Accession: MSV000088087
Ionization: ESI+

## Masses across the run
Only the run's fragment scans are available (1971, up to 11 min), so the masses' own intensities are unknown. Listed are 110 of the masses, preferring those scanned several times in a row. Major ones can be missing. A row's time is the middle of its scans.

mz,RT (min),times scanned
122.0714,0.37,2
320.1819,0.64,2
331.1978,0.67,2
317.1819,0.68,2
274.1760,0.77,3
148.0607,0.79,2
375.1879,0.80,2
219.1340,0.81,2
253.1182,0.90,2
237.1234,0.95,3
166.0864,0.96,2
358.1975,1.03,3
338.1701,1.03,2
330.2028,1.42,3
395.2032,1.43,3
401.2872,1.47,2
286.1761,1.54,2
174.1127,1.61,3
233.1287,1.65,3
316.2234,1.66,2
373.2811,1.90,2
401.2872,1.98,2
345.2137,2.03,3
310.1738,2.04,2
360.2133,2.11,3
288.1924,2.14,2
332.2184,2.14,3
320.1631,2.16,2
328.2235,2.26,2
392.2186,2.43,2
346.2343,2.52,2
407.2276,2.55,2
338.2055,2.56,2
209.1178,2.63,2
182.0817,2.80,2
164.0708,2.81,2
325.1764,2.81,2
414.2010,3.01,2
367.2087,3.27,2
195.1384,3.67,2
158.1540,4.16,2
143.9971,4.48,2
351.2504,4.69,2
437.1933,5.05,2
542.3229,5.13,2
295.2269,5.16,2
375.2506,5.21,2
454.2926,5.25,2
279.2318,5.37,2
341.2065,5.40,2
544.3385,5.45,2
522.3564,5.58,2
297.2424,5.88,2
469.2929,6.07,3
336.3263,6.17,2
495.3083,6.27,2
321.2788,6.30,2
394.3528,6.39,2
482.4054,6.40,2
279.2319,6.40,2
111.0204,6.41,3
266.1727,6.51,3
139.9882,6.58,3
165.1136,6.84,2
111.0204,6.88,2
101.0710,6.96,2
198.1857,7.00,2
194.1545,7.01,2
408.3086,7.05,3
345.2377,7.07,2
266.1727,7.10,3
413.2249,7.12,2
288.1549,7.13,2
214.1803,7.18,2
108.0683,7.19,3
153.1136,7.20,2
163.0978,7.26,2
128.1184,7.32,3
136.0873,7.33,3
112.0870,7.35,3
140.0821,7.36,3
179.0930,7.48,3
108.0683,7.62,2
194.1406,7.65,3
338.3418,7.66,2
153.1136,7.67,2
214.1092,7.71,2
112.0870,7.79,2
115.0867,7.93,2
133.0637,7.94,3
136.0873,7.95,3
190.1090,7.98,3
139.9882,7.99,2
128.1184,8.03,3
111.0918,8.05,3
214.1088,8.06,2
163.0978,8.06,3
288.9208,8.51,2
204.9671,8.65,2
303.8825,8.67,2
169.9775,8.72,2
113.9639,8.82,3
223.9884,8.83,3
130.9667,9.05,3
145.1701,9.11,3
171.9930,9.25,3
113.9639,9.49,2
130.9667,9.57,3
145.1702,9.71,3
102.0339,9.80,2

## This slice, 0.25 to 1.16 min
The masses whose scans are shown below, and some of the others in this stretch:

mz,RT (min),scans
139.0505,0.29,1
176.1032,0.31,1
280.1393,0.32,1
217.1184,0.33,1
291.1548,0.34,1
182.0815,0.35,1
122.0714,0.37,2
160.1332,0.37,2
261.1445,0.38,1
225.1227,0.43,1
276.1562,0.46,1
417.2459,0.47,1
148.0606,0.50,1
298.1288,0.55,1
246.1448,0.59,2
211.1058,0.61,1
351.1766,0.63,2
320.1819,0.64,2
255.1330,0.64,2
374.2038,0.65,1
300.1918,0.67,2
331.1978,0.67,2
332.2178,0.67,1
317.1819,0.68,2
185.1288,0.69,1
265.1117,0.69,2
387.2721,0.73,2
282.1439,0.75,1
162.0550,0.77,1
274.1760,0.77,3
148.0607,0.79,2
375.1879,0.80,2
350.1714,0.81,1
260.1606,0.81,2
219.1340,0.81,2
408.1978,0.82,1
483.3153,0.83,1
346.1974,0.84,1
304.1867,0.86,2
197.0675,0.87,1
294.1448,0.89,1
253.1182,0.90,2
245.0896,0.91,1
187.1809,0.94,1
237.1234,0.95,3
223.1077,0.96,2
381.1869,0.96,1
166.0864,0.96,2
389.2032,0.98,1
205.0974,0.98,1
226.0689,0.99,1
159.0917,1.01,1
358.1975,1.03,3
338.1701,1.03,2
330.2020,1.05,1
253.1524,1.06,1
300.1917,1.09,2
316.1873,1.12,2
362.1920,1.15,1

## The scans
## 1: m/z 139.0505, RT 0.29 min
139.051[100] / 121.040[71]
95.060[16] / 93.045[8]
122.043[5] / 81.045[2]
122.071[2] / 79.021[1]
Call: [M+H]+, C6H6N2O2, O=C(O)C=Cc1c[nH]cn1, Urocanic acid [level 2].
Fragment ions:
- 93.045: C5H5N2+ loss of CH2O2
- 95.060: C5H7N2+ loss of CO2
- 121.040: C6H5N2O+ loss of H2O
- 139.051: C6H7N2O2+ precursor

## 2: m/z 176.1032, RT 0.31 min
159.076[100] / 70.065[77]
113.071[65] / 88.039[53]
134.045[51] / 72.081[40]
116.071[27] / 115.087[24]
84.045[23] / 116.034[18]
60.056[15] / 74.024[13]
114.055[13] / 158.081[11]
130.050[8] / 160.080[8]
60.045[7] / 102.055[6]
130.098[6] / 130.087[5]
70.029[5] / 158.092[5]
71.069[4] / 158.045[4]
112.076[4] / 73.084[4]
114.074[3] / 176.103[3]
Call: [M+H]+ of C6H13N3O3. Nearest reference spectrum Citrulline, C(N)(=O)NCCCC(N)C(=O)O; the fit is partial, so an isomer is as likely.
Fragment ions:
- 70.065: C4H8N+
- 113.071: C5H9N2O+ loss of CH5NO2
- 114.055: C5H8NO2+ loss of CH6N2O
- 115.087: C5H11N2O+ loss of CH3NO2
- 116.071: C5H10NO2+ loss of CH4N2O
- 130.098: C5H12N3O+ loss of CH2O2
- 159.076: C6H11N2O3+ loss of NH3
- 176.103: C6H14N3O3+ precursor

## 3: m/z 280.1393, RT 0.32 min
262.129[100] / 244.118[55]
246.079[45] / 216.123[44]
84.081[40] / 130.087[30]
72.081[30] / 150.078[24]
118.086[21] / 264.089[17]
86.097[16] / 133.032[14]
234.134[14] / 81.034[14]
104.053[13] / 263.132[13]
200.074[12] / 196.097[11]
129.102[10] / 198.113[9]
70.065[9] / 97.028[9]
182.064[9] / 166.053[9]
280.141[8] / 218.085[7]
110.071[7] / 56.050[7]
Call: C11H22NO7+; most likely C11H21NO7 as [M+H]+. No structure assigned. Confidence 0.97. Class: Carboxylic acids and derivatives.
Structure candidates for C11H21NO7 [M+H]+, most likely first:
- N-(1-Deoxy-1-fructosyl)valine, CC(C)C(NCC1(O)OC(CO)C(O)C1O)C(=O)O: 11%
- CC(C)C(NCC(=O)C(O)C(O)C(O)CO)C(=O)O: 8%
- N-(1-deoxy-fructopyranos-1-yl)-valine betaine, CC(C)C(NCC1(O)OCC(O)C(O)C1O)C(=O)O: 5%
- other: 76%
Fragment ions:
- 56.050: C3H6N+
- 70.065: C4H8N+
- 72.081: C4H10N+
- 81.034: C5H5O+
- 84.081: C5H10N+
- 86.097: C5H12N+
- 97.028: C5H5O2+
- 118.086: C5H12NO2+
- 130.087: C6H12NO2+
- 196.097: C10H14NO3+
- 198.113: C10H16NO3+
- 216.123: C10H18NO4+ loss of CH2O2 + H2O
- 234.134: C10H20NO5+ loss of CH2O2
- 244.118: C11H18NO5+ loss of 2 H2O
- 262.129: C11H20NO6+ loss of H2O
- 280.141: C11H22NO7+ precursor

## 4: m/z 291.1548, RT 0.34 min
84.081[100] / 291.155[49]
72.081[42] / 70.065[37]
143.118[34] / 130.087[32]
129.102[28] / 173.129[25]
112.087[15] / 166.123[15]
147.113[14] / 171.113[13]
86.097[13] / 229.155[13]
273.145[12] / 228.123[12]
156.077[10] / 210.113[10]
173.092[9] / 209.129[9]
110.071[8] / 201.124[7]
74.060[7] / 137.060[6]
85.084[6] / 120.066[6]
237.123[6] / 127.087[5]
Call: C12H23N2O6+; most likely C12H22N2O6 as [M+H]+. No structure assigned. Confidence 0.97.
Structure candidates for C12H22N2O6 [M+H]+, most likely first:
- CC(O)(CC(=O)O)CC(=O)NC(CCCCN)C(=O)O: 17%
- CC(O)(CC(=O)O)CC(=O)NCCCCC(N)C(=O)O (in silico): 6%
- other: 77%
Fragment ions:
- 70.065: C4H8N+
- 72.081: C4H10N+
- 74.060: C3H8NO+
- 84.081: C5H10N+
- 86.097: C5H12N+
- 120.066: C4H10NO3+
- 127.087: C6H11N2O+
- 129.102: C6H13N2O+
- 130.087: C6H12NO2+
- 137.060: C8H9O2+
- 143.118: C7H15N2O+
- 147.113: C6H15N2O2+
- 166.123: C10H16NO+
- 171.113: C8H15N2O2+
- 173.092: C7H13N2O3+
- 173.129: C8H17N2O2+
- 201.124: C9H17N2O3+ loss of C3H6O3
- 209.129: C11H17N2O2+
- 210.113: C11H16NO3+
- 228.123: C11H18NO4+ loss of CH5NO2
- 229.155: C11H21N2O3+ loss of CH2O3
- 237.123: C12H17N2O3+ loss of 3 H2O
- 273.145: C12H21N2O5+ loss of H2O
- 291.155: C12H23N2O6+ precursor

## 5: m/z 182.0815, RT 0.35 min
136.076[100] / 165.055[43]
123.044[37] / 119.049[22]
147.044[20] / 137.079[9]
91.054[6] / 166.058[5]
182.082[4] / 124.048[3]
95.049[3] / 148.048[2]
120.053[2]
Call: Level 2: Tyrosine | C9H11NO3 | [M+H]+ | NC(Cc1ccc(O)cc1)C(=O)O Regioisomers cannot be ruled out by MS2.
Fragment ions:
- 91.054: C7H7+ loss of C2H5NO3
- 95.049: C6H7O+ loss of C3H5NO2
- 119.049: C8H7O+ loss of CH5NO2
- 123.044: C7H7O2+ loss of C2H5NO
- 136.076: C8H10NO+ loss of CH2O2
- 147.044: C9H7O2+ loss of H2O + NH3
- 165.055: C9H9O3+ loss of NH3
- 182.082: C9H12NO3+ precursor

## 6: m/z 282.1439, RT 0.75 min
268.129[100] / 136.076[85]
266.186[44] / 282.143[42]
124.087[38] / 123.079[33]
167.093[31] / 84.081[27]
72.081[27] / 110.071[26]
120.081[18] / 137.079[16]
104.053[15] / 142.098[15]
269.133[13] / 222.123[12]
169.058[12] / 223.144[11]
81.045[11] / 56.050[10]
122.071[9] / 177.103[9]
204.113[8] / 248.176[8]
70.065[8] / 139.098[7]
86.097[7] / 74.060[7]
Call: Neutral losses: C2H4O2 to 222.123. By mass alone: 142.098 C6H12N3O+, 139.098 C6H11N4+, 136.076 C8H10NO+, 124.087 C6H10N3+, 122.071 C6H8N3+, 120.081 C8H10N+, 110.071 C5H8N3+, 86.097 C5H12N+, 84.081 C5H10N+, 81.045 C4H5N2+, 74.060 C3H8NO+, 72.081 C4H10N+, 70.065 C4H8N+, 56.050 C3H6N+. Often a marker: 136.076 (tyrosine immonium), 120.081 (phenylalanine immonium), 110.071 (histidine immonium); isomers are possible.

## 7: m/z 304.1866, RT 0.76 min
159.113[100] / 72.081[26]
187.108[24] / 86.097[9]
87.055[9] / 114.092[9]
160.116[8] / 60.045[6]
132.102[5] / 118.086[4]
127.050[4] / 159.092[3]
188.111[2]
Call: [M+H]+ of C13H25N3O5; a weak lead is Ser-Val-Val, CC(C)C(NC(=O)C(NC(=O)C(N)CO)C(C)C)C(=O)O or something close to it. Confidence 0.66.
Fragment ions:
- 60.045: C2H6NO+
- 72.081: C4H10N+
- 86.097: C5H12N+
- 87.055: C3H7N2O+
- 114.092: C6H12NO+
- 118.086: C5H12NO2+
- 127.050: C5H7N2O2+
- 132.102: C6H14NO2+
- 159.113: C7H15N2O2+
- 187.108: C8H15N2O3+

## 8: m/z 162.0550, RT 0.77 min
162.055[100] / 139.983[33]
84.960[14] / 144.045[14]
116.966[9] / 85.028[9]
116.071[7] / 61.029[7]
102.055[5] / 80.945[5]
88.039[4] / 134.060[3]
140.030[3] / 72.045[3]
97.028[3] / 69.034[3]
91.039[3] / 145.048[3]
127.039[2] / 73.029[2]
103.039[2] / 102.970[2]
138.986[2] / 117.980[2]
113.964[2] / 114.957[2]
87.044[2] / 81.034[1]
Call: Ion formula probably C9H8NO2+.

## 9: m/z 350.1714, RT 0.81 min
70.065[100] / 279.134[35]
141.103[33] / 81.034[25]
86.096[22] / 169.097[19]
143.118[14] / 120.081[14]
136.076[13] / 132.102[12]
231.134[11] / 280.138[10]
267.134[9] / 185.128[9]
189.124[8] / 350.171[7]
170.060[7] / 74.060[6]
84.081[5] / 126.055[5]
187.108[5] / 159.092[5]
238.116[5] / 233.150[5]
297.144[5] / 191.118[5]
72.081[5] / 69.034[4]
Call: [M+H]+ of C17H23N3O5; a weak lead is Ala-Pro-Tyr, CC(N)C(=O)N1CCCC1C(=O)NC(Cc1ccc(O)cc1)C(=O)O or something close to it. Confidence 0.69.
Fragment ions:
- 70.065: C4H8N+
- 72.081: C4H10N+
- 74.060: C3H8NO+
- 81.034: C5H5O+
- 84.081: C5H10N+
- 86.096: C5H12N+
- 120.081: C8H10N+
- 126.055: C6H8NO2+
- 132.102: C6H14NO2+
- 136.076: C8H10NO+
- 141.103: C7H13N2O+
- 143.118: C7H15N2O+
- 159.092: C10H11N2+
- 169.097: C8H13N2O2+
- 170.060: C11H8NO+
- 185.128: C9H17N2O2+
- 187.108: C8H15N2O3+
- 189.124: C8H17N2O3+
- 191.118: C11H15N2O+
- 231.134: C10H19N2O4+
- 267.134: C13H19N2O4+ loss of C4H5NO
- 279.134: C14H19N2O4+ loss of C3H5NO
- 350.171: C17H24N3O5+ precursor

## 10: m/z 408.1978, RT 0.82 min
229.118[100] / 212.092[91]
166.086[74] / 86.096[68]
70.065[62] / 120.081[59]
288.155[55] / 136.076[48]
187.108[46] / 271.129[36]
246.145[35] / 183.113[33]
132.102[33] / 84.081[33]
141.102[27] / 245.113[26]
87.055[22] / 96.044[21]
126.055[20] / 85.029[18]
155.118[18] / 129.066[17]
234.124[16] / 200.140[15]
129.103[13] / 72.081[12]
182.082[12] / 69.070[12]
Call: C16H30N3O9+; most likely C16H29N3O9 as [M+H]+. No structure assigned. Confidence 0.74.
Fragment ions:
- 69.070: C5H9+
- 70.065: C4H8N+
- 72.081: C4H10N+
- 84.081: C5H10N+
- 85.029: C4H5O2+
- 86.096: C5H12N+
- 87.055: C3H7N2O+
- 96.044: C5H6NO+
- 120.081: C8H10N+
- 126.055: C6H8NO2+
- 129.066: C5H9N2O2+
- 129.103: C6H13N2O+
- 132.102: C6H14NO2+
- 136.076: C8H10NO+
- 141.102: C7H13N2O+
- 155.118: C8H15N2O+
- 166.086: C9H12NO2+
- 182.082: C9H12NO3+
- 183.113: C9H15N2O2+
- 187.108: C8H15N2O3+
- 200.140: C9H18N3O2+
- 212.092: C10H14NO4+
- 229.118: C10H17N2O4+
- 234.124: C14H18O3+•
- 245.113: C10H17N2O5+
- 246.145: C10H20N3O4+
- 271.129: C12H19N2O5+
- 288.155: C12H22N3O5+

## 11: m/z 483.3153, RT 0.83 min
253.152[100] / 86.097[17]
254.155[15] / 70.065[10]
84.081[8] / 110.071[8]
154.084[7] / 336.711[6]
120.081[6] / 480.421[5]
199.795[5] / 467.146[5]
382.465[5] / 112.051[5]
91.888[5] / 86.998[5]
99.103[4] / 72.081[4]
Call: Ion formula probably C22H44N4NaO6+. Confidence 0.88.
Fragment ions:
- 70.065: C4H8N+
- 72.081: C4H10N+
- 84.081: C5H10N+
- 86.097: C5H12N+
- 110.071: C5H8N3+
- 112.051: C4H6N3O+
- 120.081: C8H10N+
- 154.084: C6H13NNaO2+
- 253.152: C11H22N2NaO3+

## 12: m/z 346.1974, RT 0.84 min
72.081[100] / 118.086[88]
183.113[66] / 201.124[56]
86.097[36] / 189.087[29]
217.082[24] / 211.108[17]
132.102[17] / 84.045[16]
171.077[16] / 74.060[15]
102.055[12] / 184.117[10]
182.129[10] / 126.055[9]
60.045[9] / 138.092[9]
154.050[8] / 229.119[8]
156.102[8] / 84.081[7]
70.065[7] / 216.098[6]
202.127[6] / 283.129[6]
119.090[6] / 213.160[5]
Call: [M+H]+ of C15H27N3O6; a weak lead is Glu-Val-Val, CC(C)C(NC(=O)C(NC(=O)C(N)CCC(=O)O)C(C)C)C(=O)O or something close to it. Confidence 0.60.
Fragment ions:
- 60.045: C2H6NO+
- 70.065: C4H8N+
- 72.081: C4H10N+
- 74.060: C3H8NO+
- 84.045: C4H6NO+
- 84.081: C5H10N+
- 86.097: C5H12N+
- 102.055: C4H8NO2+
- 118.086: C5H12NO2+
- 126.055: C6H8NO2+
- 132.102: C6H14NO2+
- 138.092: C8H12NO+
- 154.050: C7H8NO3+
- 156.102: C8H14NO2+
- 171.077: C7H11N2O3+
- 182.129: C9H16N3O+
- 183.113: C9H15N2O2+
- 189.087: C7H13N2O4+
- 201.124: C9H17N2O3+
- 211.108: C10H15N2O3+
- 213.160: C11H21N2O2+
- 216.098: C8H14N3O4+
- 217.082: C8H13N2O5+
- 229.119: C10H17N2O4+
- 283.129: C13H19N2O5+

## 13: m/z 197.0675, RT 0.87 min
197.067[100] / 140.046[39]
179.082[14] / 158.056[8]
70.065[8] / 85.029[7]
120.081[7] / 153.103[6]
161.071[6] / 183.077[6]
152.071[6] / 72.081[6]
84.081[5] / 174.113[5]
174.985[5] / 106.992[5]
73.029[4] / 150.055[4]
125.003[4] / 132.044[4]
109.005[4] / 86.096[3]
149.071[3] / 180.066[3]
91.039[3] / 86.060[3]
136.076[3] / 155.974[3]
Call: The ion is C7H9N4O3+. This scan alone may not settle the call.

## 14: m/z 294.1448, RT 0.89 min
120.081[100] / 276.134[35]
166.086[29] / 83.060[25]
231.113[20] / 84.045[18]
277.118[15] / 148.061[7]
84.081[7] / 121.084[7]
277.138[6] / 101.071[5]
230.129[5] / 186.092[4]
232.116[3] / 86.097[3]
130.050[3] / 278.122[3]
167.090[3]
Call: [M+H]+ of C14H19N3O4; a weak lead is Gln-Phe, NC(=O)CCC(N)C(=O)NC(Cc1ccccc1)C(=O)O or something close to it. Confidence 0.68.
Fragment ions:
- 83.060: C4H7N2+
- 84.045: C4H6NO+
- 84.081: C5H10N+
- 101.071: C4H9N2O+
- 120.081: C8H10N+
- 148.061: C5H10NO4+
- 166.086: C9H12NO2+
- 230.129: C13H16N3O+ loss of CH2O2 + H2O
- 231.113: C13H15N2O2+ loss of CH5NO2
- 276.134: C14H18N3O3+ loss of H2O
- 277.118: C14H17N2O4+ loss of NH3

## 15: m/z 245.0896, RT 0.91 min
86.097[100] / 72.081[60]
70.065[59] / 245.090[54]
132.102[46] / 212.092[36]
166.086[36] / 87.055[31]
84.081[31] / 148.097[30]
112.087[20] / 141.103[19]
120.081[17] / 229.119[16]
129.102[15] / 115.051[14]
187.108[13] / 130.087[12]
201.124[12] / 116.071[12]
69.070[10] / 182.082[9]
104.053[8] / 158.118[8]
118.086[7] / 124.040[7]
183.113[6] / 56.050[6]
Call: Likely Glycyl-phenylalanine, NCC(=O)NC(Cc1ccccc1)C(=O)O or a close isomer (C11H14N2O3, [M+Na]+). This ion alone may not settle the call. Confidence 0.86.
Fragment ions:
- 56.050: C3H6N+
- 69.070: C5H9+
- 70.065: C4H8N+
- 72.081: C4H10N+
- 84.081: C5H10N+
- 86.097: C5H12N+
- 87.055: C3H7N2O+
- 115.051: C4H7N2O2+
- 116.071: C5H10NO2+
- 118.086: C5H12NO2+
- 120.081: C8H10N+
- 124.040: C6H6NO2+
- 130.087: C6H12NO2+
- 141.103: C7H13N2O+
- 166.086: C9H12NO2+ loss of C2H2NNaO
- 182.082: C9H12NO3+ loss of C2H2NNa
- 245.090: C11H14N2NaO3+ precursor

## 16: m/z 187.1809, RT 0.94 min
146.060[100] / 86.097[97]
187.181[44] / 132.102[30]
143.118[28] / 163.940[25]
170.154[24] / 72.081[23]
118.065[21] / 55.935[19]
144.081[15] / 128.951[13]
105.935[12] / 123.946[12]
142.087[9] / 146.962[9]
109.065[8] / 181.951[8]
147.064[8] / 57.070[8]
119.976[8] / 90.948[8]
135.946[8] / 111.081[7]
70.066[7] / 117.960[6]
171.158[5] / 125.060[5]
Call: C10H23N2O+; most likely C10H22N2O as [M+H]+. No structure assigned. Much of the strong signal is not assigned to this ion.

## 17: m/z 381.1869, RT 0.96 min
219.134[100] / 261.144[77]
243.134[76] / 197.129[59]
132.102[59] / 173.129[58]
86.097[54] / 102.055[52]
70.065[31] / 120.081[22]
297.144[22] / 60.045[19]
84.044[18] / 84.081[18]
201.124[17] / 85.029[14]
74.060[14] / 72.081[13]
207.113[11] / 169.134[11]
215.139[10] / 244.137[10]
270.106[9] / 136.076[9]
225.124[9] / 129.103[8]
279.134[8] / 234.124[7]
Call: C15H29N2O9+; most likely C15H28N2O9 as [M+H]+. No structure assigned. Confidence 0.86.
Fragment ions:
- 60.045: C2H6NO+
- 70.065: C4H8N+
- 72.081: C4H10N+
- 74.060: C3H8NO+
- 84.044: C4H6NO+
- 84.081: C5H10N+
- 85.029: C4H5O2+
- 86.097: C5H12N+
- 102.055: C4H8NO2+
- 120.081: C8H10N+
- 129.103: C6H13N2O+
- 132.102: C6H14NO2+
- 136.076: C8H10NO+
- 169.134: C9H17N2O+
- 173.129: C8H17N2O2+
- 197.129: C10H17N2O2+
- 201.124: C9H17N2O3+
- 207.113: C11H15N2O2+
- 215.139: C10H19N2O3+
- 219.134: C9H19N2O4+
- 243.134: C11H19N2O4+
- 261.144: C11H21N2O5+
- 279.134: C14H19N2O4+
- 297.144: C14H21N2O5+

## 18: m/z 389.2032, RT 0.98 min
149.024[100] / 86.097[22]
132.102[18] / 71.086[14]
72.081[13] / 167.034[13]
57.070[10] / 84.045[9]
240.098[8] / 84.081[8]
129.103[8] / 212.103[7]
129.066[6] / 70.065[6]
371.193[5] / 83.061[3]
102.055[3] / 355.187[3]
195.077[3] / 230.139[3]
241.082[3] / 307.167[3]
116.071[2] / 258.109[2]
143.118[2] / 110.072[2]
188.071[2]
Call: C16H29N4O7+; most likely C16H28N4O7 as [M+H]+. No structure assigned. Confidence 0.90.
Fragment ions:
- 57.070: C4H9+
- 70.065: C4H8N+
- 71.086: C5H11+
- 72.081: C4H10N+
- 84.045: C4H6NO+
- 84.081: C5H10N+
- 86.097: C5H12N+
- 129.066: C5H9N2O2+
- 129.103: C6H13N2O+
- 132.102: C6H14NO2+
- 149.024: C8H5O3+
- 167.034: C8H7O4+
- 212.103: C9H14N3O3+
- 240.098: C10H14N3O4+
- 371.193: C16H27N4O6+ loss of H2O

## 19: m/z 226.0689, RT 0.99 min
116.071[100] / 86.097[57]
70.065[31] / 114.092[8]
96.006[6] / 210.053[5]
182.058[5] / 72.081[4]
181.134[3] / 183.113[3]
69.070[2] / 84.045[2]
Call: C8H13NNaO5+; most likely C8H13NO5 as [M+Na]+. No structure assigned. This ion alone may not settle the call. Confidence 0.89.
Fragment ions:
- 70.065: C4H8N+
- 72.081: C4H10N+
- 86.097: C5H12N+
- 96.006: C2H3NNaO2+
- 114.092: C6H12NO+
- 116.071: C5H10NO2+

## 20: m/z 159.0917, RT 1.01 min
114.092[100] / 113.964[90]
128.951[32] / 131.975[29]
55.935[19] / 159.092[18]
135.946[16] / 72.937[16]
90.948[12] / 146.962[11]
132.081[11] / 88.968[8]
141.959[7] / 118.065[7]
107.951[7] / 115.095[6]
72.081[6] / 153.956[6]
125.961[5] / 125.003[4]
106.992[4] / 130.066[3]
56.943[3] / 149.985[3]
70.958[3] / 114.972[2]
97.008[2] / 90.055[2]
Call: Ion formula probably C10H11N2+. Much of the strong signal is not assigned to this ion.

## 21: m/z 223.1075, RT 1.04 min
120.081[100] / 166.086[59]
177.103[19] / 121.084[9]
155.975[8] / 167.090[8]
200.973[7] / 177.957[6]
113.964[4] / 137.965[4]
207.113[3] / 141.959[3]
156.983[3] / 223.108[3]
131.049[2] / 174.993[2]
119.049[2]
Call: Comes out with scan 15, and together they fit one molecule, C11H14N2O3, as [M+Na]+ there and [M+H]+ here. Going by this scan only: Putatively Glycyl-L-phenylalanine (C11H14N2O3, [M+H]+): NCC(=O)NC(Cc1ccccc1)C(=O)O A positional isomer or stereoisomer could give the same spectrum.
Fragment ions:
- 119.049: C8H7O+
- 120.081: C8H10N+ phenylalanine immonium
- 131.049: C9H7O+ loss of C2H8N2O2
- 166.086: C9H12NO2+ loss of C2H3NO
- 177.103: C10H13N2O+ loss of CH2O2
- 223.108: C11H15N2O3+ precursor

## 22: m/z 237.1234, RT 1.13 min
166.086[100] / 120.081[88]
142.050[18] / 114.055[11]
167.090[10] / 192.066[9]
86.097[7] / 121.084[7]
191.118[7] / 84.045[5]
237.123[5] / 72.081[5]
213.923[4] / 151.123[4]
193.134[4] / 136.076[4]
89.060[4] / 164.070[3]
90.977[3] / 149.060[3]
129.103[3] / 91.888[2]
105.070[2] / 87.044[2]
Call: The ion is C12H17N2O3+. Confidence 1.00. Class: Carboxylic acids and derivatives.
Structure candidates for C12H16N2O3 [M+H]+, most likely first:
- Ala-phe, CC(N)C(=O)NC(Cc1ccccc1)C(=O)O: 29%
- 2-(ethylcarbamoylamino)-3-phenylpropanoic acid, CCNC(=O)NC(Cc1ccccc1)C(=O)O: 8%
- beta-Ala-Phe, NCCC(=O)NC(Cc1ccccc1)C(=O)O: 3%
- other: 60%
Fragment ions:
- 72.081: C4H10N+
- 84.045: C4H6NO+
- 86.097: C5H12N+
- 114.055: C5H8NO2+
- 120.081: C8H10N+
- 142.050: C6H8NO3+ loss of C6H9N
- 151.123: C9H15N2+ loss of C3H2O3
- 166.086: C9H12NO2+ loss of C3H5NO
- 191.118: C11H15N2O+ loss of CH2O2
- 192.066: C10H10NO3+ loss of C2H7N
- 237.123: C12H17N2O3+ precursor

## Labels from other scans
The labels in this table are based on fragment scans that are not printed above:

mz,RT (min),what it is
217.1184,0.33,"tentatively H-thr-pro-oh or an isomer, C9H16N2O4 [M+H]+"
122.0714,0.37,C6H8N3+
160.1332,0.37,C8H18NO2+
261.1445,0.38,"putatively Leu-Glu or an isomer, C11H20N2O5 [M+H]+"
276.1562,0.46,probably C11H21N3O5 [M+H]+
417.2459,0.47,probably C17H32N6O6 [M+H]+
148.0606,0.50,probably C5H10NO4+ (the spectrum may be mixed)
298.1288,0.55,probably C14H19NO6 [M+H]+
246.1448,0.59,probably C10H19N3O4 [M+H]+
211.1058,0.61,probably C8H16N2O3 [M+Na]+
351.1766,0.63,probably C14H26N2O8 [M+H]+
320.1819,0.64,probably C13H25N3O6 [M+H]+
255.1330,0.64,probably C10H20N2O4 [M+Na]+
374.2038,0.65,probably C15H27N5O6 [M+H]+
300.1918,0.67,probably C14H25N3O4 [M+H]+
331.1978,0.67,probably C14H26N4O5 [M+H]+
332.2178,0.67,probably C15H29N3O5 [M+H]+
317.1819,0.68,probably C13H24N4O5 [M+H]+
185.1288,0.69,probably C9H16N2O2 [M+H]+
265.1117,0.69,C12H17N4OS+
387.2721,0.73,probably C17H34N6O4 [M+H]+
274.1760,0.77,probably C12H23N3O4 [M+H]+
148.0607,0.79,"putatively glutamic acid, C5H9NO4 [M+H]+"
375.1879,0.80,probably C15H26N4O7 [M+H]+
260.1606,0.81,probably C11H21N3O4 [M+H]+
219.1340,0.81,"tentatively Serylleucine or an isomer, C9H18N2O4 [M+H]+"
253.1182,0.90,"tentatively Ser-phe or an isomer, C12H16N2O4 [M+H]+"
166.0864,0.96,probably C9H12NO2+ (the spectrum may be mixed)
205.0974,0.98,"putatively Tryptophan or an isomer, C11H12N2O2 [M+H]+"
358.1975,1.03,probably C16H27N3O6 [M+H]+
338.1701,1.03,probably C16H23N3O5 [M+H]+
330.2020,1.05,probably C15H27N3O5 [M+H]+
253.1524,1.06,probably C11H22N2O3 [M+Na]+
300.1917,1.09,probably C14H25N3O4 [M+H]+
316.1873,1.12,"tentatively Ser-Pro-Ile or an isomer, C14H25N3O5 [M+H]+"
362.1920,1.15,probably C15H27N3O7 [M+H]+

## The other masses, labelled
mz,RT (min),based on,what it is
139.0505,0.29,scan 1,"putatively Urocanic acid, C6H6N2O2 [M+H]+"
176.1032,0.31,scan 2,"tentatively Citrulline or an isomer, C6H13N3O3 [M+H]+"
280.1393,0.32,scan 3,probably C11H21NO7 [M+H]+
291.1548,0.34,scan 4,probably C12H22N2O6 [M+H]+
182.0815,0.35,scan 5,"putatively Tyrosine, C9H11NO3 [M+H]+"
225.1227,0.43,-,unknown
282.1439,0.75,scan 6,unknown
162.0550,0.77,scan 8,tentatively C9H8NO2+
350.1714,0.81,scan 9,"tentatively Ala-Pro-Tyr or an isomer, C17H23N3O5 [M+H]+"
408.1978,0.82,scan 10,probably C16H29N3O9 [M+H]+
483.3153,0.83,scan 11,tentatively C22H44N4NaO6+
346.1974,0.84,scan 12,"tentatively Glu-Val-Val or an isomer, C15H27N3O6 [M+H]+"
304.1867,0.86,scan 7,"tentatively Ser-Val-Val or an isomer, C13H25N3O5 [M+H]+"
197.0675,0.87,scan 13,probably C7H9N4O3+
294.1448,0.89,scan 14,"tentatively Gln-Phe or an isomer, C14H19N3O4 [M+H]+"
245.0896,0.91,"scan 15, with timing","likely Glycyl-phenylalanine or an isomer, C11H14N2O3 [M+Na]+, though it may just be [M+Na]+ of the molecule that gives 223.1077 (putatively Glycyl-L-phenylalanine)"
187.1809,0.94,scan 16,probably C10H22N2O [M+H]+ (the spectrum may be mixed)
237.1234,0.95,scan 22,C12H17N2O3+
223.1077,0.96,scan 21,"putatively Glycyl-L-phenylalanine, C11H14N2O3 [M+H]+"
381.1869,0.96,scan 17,probably C15H28N2O9 [M+H]+
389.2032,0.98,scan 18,probably C16H28N4O7 [M+H]+
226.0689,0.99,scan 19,probably C8H13NO5 [M+Na]+
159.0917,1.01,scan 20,tentatively C10H11N2+ (the spectrum may be mixed)